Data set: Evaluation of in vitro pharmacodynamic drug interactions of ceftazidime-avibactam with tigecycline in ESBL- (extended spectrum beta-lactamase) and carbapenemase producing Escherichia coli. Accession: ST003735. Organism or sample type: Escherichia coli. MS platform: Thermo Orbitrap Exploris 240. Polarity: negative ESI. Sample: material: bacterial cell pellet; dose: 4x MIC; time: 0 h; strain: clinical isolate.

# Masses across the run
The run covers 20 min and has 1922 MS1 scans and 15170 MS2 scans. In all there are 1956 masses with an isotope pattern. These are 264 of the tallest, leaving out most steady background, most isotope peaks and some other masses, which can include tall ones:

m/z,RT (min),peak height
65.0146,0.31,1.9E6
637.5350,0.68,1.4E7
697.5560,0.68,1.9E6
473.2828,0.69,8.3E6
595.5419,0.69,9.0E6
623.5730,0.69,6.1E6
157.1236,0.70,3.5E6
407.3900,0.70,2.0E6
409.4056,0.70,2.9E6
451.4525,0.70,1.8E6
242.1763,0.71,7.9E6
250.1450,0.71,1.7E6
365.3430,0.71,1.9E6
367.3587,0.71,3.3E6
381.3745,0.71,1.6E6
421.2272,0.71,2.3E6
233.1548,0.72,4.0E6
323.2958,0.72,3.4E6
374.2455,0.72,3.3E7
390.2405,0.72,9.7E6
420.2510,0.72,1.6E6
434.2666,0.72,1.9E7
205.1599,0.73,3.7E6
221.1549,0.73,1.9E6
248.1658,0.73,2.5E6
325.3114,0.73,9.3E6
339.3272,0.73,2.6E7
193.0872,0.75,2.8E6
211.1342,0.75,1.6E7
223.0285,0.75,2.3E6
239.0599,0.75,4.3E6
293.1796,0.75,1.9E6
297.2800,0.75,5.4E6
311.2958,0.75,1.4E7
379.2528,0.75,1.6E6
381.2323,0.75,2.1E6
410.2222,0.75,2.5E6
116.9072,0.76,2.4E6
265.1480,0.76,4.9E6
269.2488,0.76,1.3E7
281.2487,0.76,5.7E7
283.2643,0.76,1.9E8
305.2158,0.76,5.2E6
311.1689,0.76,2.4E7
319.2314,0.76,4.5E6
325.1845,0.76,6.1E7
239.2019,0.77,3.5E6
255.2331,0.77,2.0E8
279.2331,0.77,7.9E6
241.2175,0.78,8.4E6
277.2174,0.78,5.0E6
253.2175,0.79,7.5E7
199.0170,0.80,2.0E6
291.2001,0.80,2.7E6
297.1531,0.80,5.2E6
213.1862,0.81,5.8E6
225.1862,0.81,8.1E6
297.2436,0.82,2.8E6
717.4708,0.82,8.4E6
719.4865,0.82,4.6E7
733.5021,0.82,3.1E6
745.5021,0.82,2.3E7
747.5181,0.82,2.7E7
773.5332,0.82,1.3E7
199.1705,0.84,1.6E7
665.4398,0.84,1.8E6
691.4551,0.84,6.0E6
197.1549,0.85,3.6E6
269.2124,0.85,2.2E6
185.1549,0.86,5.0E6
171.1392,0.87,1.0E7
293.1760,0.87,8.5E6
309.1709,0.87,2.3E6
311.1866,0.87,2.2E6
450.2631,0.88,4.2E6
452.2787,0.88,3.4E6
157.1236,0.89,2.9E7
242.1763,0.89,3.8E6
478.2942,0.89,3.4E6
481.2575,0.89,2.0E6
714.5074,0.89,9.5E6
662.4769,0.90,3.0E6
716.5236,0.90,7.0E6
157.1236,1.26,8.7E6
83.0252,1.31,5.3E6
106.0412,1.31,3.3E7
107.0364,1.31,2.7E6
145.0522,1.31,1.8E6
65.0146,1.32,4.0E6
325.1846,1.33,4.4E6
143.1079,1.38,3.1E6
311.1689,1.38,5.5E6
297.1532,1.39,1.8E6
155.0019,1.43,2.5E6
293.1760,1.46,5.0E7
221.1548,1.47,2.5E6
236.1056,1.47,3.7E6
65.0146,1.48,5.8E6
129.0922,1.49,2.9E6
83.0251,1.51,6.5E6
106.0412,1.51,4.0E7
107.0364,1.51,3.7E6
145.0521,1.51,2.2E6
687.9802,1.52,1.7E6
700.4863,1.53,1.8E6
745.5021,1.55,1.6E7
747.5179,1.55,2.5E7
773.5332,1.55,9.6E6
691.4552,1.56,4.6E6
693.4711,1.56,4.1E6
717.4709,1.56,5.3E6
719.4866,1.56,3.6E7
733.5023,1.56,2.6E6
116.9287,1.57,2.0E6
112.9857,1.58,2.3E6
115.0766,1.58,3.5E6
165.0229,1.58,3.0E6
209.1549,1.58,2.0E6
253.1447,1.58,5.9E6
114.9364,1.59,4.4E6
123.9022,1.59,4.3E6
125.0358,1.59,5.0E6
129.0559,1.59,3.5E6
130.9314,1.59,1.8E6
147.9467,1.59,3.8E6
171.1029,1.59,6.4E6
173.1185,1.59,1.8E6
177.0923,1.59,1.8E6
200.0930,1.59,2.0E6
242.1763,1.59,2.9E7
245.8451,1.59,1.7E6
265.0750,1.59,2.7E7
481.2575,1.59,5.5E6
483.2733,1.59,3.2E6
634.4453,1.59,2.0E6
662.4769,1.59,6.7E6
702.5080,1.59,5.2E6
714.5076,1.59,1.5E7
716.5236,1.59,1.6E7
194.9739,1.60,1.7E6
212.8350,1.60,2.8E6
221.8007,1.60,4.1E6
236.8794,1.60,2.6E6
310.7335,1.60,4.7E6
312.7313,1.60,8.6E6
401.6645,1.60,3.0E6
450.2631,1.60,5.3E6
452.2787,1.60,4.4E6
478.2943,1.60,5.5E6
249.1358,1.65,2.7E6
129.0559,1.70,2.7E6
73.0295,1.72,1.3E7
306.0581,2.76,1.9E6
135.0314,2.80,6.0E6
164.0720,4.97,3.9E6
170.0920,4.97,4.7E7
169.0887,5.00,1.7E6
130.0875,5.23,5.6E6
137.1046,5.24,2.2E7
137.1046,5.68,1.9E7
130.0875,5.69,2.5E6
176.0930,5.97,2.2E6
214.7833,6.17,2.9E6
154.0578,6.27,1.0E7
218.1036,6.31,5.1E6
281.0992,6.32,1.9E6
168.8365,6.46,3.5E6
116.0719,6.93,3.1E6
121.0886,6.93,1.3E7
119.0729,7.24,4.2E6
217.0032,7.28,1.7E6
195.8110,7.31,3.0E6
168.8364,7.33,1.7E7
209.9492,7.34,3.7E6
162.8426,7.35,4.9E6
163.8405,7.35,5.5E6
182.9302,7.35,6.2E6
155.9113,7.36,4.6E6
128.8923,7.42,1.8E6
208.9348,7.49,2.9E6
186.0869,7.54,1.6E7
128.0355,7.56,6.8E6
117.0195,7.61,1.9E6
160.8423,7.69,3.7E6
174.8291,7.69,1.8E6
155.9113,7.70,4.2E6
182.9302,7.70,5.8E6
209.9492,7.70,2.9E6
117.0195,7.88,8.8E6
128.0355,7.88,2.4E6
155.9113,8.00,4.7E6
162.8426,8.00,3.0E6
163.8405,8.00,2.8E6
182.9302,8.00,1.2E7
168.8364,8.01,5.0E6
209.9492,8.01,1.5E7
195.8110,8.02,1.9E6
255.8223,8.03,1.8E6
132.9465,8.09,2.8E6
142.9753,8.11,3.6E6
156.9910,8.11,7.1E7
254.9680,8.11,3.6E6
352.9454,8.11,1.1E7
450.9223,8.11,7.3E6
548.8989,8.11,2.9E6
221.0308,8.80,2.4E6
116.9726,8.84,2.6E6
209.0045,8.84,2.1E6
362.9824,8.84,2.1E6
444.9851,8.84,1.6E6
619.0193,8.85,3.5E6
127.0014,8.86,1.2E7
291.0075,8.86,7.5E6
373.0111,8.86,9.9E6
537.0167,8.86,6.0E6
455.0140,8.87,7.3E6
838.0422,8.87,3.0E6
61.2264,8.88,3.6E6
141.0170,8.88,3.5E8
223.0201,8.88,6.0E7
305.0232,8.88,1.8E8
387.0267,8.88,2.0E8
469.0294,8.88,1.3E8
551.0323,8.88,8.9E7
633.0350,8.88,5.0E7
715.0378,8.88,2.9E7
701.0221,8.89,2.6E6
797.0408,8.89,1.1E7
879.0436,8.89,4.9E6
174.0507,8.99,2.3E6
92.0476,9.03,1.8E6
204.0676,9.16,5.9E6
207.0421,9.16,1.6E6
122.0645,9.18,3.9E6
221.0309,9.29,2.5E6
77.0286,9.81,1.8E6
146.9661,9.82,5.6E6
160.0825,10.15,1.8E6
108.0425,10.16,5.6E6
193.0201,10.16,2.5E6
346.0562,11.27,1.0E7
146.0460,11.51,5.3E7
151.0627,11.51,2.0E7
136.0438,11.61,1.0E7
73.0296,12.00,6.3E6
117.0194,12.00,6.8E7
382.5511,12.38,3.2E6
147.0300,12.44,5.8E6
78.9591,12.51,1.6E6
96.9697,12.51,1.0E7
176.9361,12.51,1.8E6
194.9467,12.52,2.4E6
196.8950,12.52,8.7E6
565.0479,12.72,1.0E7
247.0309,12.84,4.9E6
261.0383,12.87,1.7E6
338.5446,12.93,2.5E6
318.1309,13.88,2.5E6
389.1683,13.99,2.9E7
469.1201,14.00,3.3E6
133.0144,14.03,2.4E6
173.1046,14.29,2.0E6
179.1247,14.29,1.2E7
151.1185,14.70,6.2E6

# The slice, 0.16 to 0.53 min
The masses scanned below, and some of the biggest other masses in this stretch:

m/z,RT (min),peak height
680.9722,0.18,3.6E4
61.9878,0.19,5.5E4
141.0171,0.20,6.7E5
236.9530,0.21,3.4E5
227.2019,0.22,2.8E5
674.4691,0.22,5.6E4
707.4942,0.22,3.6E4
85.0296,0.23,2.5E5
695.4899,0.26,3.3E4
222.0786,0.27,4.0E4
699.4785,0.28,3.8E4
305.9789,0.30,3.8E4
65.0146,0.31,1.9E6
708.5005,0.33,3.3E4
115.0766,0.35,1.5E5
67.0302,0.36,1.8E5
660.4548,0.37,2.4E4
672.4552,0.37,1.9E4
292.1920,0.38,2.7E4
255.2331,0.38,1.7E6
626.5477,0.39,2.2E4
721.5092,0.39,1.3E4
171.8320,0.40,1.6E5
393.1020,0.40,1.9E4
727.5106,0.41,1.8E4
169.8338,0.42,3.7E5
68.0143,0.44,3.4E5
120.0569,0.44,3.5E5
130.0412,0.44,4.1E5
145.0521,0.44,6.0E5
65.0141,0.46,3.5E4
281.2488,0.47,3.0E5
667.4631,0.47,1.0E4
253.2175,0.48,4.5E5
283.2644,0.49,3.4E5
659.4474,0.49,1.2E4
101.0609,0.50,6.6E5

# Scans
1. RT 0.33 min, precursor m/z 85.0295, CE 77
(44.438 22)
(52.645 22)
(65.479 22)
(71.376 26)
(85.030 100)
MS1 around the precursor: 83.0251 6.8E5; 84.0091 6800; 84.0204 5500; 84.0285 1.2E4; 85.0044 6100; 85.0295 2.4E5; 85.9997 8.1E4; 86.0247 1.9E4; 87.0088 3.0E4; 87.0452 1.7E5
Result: Ion formula C4H5O2-; adduct and structure open. This scan alone may not settle the call.

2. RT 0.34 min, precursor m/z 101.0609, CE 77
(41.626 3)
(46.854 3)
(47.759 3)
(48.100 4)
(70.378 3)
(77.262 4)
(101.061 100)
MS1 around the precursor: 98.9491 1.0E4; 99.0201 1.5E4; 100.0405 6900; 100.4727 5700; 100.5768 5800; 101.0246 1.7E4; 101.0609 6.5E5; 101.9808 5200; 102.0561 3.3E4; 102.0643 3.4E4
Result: Ion formula C5H9O2-; adduct and structure open. This scan alone may not settle the call.

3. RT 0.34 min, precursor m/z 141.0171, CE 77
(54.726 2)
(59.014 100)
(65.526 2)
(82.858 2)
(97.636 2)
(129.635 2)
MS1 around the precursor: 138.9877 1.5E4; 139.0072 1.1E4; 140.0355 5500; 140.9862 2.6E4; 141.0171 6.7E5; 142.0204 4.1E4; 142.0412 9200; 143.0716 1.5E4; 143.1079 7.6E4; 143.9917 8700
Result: Probably not a sample metabolite as such: salt cluster ion, C4H6O4Na-. This scan alone may not settle the call.

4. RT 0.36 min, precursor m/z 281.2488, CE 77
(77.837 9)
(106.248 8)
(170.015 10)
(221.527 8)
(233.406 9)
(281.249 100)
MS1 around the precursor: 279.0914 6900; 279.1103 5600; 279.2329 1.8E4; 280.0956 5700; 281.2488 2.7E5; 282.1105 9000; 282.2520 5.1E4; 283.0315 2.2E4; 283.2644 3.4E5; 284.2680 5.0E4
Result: Ion formula C18H33O2-; adduct and structure open. This scan alone may not settle the call.

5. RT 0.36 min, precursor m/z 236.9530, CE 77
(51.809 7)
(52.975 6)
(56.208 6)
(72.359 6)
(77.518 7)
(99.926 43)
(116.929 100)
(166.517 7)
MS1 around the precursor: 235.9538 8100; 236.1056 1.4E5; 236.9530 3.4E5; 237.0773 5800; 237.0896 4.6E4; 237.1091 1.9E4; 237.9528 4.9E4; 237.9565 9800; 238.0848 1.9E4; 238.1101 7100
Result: Likely inorganic or metal-containing ion. This scan alone may not settle the call.

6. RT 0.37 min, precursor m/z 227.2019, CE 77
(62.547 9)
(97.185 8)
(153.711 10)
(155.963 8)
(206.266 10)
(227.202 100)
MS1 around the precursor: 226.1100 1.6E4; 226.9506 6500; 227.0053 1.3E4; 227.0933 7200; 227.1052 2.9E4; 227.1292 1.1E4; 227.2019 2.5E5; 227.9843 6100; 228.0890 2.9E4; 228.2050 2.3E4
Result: Tentative composition C14H27O2-. This scan alone may not settle the call.

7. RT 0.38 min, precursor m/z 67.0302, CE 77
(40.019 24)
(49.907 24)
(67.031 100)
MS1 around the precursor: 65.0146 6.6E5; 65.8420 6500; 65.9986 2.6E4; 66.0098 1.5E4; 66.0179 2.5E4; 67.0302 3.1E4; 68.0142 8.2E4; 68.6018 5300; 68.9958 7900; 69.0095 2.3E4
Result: Ion formula C3H3N2-; adduct and structure open. This scan alone may not settle the call.
Annotated peaks: m/z 40.019 C2H2N-; m/z 67.031 precursor

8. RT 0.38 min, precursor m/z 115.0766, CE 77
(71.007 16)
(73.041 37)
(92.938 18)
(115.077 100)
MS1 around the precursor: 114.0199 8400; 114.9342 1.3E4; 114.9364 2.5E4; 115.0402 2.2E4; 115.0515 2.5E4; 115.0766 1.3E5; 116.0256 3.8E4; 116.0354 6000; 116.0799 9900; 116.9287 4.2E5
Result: Ion formula C6H11O2-; adduct and structure open.

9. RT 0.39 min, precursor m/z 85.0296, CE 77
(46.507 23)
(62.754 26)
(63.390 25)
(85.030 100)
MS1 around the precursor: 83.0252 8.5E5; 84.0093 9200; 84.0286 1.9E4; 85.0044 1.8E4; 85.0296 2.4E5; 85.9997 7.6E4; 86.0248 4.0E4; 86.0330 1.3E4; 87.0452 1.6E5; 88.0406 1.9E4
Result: Ion formula C4H5O2-; adduct and structure open. This scan alone may not settle the call.

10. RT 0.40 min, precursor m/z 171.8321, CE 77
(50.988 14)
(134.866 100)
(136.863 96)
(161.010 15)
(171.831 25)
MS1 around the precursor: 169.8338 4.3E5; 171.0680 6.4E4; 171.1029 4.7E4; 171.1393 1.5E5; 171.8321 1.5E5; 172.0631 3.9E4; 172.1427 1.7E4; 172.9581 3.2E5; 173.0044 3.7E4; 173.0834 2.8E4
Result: Likely inorganic or metal-containing ion. This scan alone may not settle the call.

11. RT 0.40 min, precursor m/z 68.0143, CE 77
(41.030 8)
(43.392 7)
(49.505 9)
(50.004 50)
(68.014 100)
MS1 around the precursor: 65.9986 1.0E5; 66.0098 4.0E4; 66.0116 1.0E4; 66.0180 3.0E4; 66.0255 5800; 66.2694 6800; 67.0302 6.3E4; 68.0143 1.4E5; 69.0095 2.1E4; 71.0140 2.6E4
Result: C3H2NO-; most likely C3H3NO as [M-H]-. No structure assigned. This scan alone may not settle the call.
Annotated peaks: m/z 50.004 C3N-; m/z 68.014 precursor

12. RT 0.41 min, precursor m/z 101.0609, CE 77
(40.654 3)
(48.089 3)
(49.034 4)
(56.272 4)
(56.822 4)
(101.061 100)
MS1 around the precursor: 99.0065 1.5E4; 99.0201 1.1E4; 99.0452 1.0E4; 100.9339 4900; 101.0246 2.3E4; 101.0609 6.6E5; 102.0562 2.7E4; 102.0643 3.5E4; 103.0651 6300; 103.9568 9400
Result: Ion formula C5H9O2-; adduct and structure open. This scan alone may not settle the call.

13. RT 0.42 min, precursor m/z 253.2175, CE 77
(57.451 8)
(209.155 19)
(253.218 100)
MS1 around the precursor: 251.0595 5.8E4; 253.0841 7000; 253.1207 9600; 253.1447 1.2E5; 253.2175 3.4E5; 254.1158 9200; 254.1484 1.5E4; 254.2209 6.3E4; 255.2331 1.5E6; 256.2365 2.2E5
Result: C16H29O2-; most likely C16H30O2 as [M-H]-. No structure assigned. This scan alone may not settle the call.
Annotated peaks: m/z 209.155 C13H21O2-; m/z 253.218 precursor

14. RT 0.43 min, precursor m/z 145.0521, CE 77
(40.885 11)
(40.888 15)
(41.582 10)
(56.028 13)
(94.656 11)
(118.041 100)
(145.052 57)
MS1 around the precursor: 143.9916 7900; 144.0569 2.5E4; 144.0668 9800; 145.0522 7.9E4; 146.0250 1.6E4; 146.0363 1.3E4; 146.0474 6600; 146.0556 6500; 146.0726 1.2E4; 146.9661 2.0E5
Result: C7H5N4-; most likely C7H6N4 as [M-H]-. No structure assigned. This scan alone may not settle the call.
Annotated peaks: m/z 118.041 C6H4N3-; m/z 145.052 precursor

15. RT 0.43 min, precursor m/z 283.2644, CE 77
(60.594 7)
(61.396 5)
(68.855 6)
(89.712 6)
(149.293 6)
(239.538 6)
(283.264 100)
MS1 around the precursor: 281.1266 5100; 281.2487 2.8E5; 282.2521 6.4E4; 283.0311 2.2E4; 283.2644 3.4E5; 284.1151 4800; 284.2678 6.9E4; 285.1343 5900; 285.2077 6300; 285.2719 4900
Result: Ion formula C18H35O2-; adduct and structure open. This scan alone may not settle the call.

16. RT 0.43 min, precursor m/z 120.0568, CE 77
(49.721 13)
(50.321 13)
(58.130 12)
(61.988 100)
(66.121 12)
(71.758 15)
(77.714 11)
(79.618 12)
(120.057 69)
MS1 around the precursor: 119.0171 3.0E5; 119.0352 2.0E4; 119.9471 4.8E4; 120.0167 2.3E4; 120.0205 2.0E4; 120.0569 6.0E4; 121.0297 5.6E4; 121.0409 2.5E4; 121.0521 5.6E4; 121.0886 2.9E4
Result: Ion formula C6H6N3-; adduct and structure open. This scan alone may not settle the call. Much of the strong signal is not assigned to this ion. The spectrum may be mixed.

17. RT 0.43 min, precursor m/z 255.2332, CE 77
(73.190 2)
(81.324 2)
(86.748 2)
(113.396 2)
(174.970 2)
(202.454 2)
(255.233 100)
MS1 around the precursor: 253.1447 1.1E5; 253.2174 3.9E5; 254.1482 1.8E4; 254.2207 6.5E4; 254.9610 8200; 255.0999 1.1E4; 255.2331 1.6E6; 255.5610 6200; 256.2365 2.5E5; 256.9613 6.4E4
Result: Ion formula C16H31O2-; adduct and structure open. This scan alone may not settle the call.

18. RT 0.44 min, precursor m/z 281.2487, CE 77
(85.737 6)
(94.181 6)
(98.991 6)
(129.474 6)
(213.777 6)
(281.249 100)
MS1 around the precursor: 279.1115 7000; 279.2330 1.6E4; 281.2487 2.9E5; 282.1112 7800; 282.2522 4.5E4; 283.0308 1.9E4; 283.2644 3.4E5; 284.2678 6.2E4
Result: Ion formula C18H33O2-; adduct and structure open. This scan alone may not settle the call.

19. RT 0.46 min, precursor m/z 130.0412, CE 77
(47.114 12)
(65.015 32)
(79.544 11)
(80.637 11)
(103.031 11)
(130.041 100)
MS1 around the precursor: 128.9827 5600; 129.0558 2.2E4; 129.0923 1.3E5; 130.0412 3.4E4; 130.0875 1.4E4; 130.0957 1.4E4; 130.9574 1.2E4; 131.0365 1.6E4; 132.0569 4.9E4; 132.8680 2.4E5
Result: C7H4N3-; most likely C7H5N3 as [M-H]-. No structure assigned.
Annotated peaks: m/z 65.015 C3HN2-; m/z 130.041 precursor
Chance of each structure for C7H5N3 [M-H]-: 2-(1,3-dihydropyrrol-2-ylidene)propanedinitrile, N#CC(C#N)=C1CC=CN1 0.05; (4-iminocyclohexa-2,5-dien-1-ylidene)cyanamide, N#CN=C1C=CC(=N)C=C1 0.04; 2-methylprop-1-ene-1,1,3-tricarbonitrile, CC(CC#N)=C(C#N)C#N 0.03; something else 0.88

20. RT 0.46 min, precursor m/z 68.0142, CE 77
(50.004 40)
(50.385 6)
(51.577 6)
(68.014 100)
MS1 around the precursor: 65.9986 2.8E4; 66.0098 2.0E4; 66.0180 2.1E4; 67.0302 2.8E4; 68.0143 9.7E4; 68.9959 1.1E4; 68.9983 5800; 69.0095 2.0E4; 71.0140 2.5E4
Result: C3H2NO-; most likely C3H3NO as [M-H]-. No structure assigned. This scan alone may not settle the call.
Annotated peaks: m/z 50.004 C3N-; m/z 68.014 precursor

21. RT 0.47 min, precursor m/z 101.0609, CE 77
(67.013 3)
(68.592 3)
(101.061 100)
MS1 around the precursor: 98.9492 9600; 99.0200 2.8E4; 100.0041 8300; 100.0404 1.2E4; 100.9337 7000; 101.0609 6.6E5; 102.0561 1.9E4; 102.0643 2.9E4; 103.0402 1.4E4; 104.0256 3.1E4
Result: Ion formula C5H9O2-; adduct and structure open. This scan alone may not settle the call.

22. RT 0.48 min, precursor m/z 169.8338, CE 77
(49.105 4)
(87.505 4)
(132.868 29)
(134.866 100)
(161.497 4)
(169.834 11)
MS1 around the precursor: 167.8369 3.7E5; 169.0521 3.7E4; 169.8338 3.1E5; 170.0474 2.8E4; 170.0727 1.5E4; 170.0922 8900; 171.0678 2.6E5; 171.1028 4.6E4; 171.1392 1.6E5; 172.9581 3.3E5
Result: Likely inorganic or metal-containing ion. This scan alone may not settle the call.

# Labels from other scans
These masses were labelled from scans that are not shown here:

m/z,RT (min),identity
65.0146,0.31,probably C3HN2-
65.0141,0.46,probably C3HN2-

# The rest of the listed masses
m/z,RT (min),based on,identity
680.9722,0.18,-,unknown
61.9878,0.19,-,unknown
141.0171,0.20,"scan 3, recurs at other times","probably a salt cluster ion (perhaps background, or a peak's tail)"
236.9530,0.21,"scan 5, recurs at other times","probably an inorganic or metal-containing ion (perhaps background, or a peak's tail)"
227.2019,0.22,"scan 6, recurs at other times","tentatively C14H27O2- (perhaps background, or a peak's tail)"
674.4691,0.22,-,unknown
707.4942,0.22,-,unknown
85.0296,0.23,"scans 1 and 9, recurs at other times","probably C4H5O2- (perhaps background, or a peak's tail)"
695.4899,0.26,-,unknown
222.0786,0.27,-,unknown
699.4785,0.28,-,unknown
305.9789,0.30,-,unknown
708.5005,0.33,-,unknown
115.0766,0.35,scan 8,probably C6H11O2-
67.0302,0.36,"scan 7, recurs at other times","probably C3H3N2- (perhaps background, or a peak's tail)"
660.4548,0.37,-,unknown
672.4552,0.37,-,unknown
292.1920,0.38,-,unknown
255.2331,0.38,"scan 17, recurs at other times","probably C16H31O2- (perhaps background, or a peak's tail)"
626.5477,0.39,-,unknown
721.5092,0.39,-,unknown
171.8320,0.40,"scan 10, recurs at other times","probably an inorganic or metal-containing ion (perhaps background, or a peak's tail)"
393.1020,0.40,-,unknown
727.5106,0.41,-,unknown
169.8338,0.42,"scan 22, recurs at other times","probably an inorganic or metal-containing ion (perhaps background, or a peak's tail)"
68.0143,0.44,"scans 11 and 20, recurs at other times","probably C3H3NO [M-H]- (perhaps background, or a peak's tail)"
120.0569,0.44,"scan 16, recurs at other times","probably C6H6N3- (the spectrum may be mixed) (perhaps background, or a peak's tail)"
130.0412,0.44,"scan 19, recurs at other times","probably C7H5N3 [M-H]- (perhaps background, or a peak's tail)"
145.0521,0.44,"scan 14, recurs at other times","probably C7H6N4 [M-H]- (perhaps background, or a peak's tail)"
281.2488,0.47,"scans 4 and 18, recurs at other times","probably C18H33O2- (perhaps background, or a peak's tail)"
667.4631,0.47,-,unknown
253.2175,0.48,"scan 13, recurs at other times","probably C16H30O2 [M-H]- (perhaps background, or a peak's tail)"
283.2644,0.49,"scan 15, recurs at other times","probably C18H35O2- (perhaps background, or a peak's tail)"
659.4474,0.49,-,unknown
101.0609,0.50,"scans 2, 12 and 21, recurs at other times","probably C5H9O2- (perhaps background, or a peak's tail)"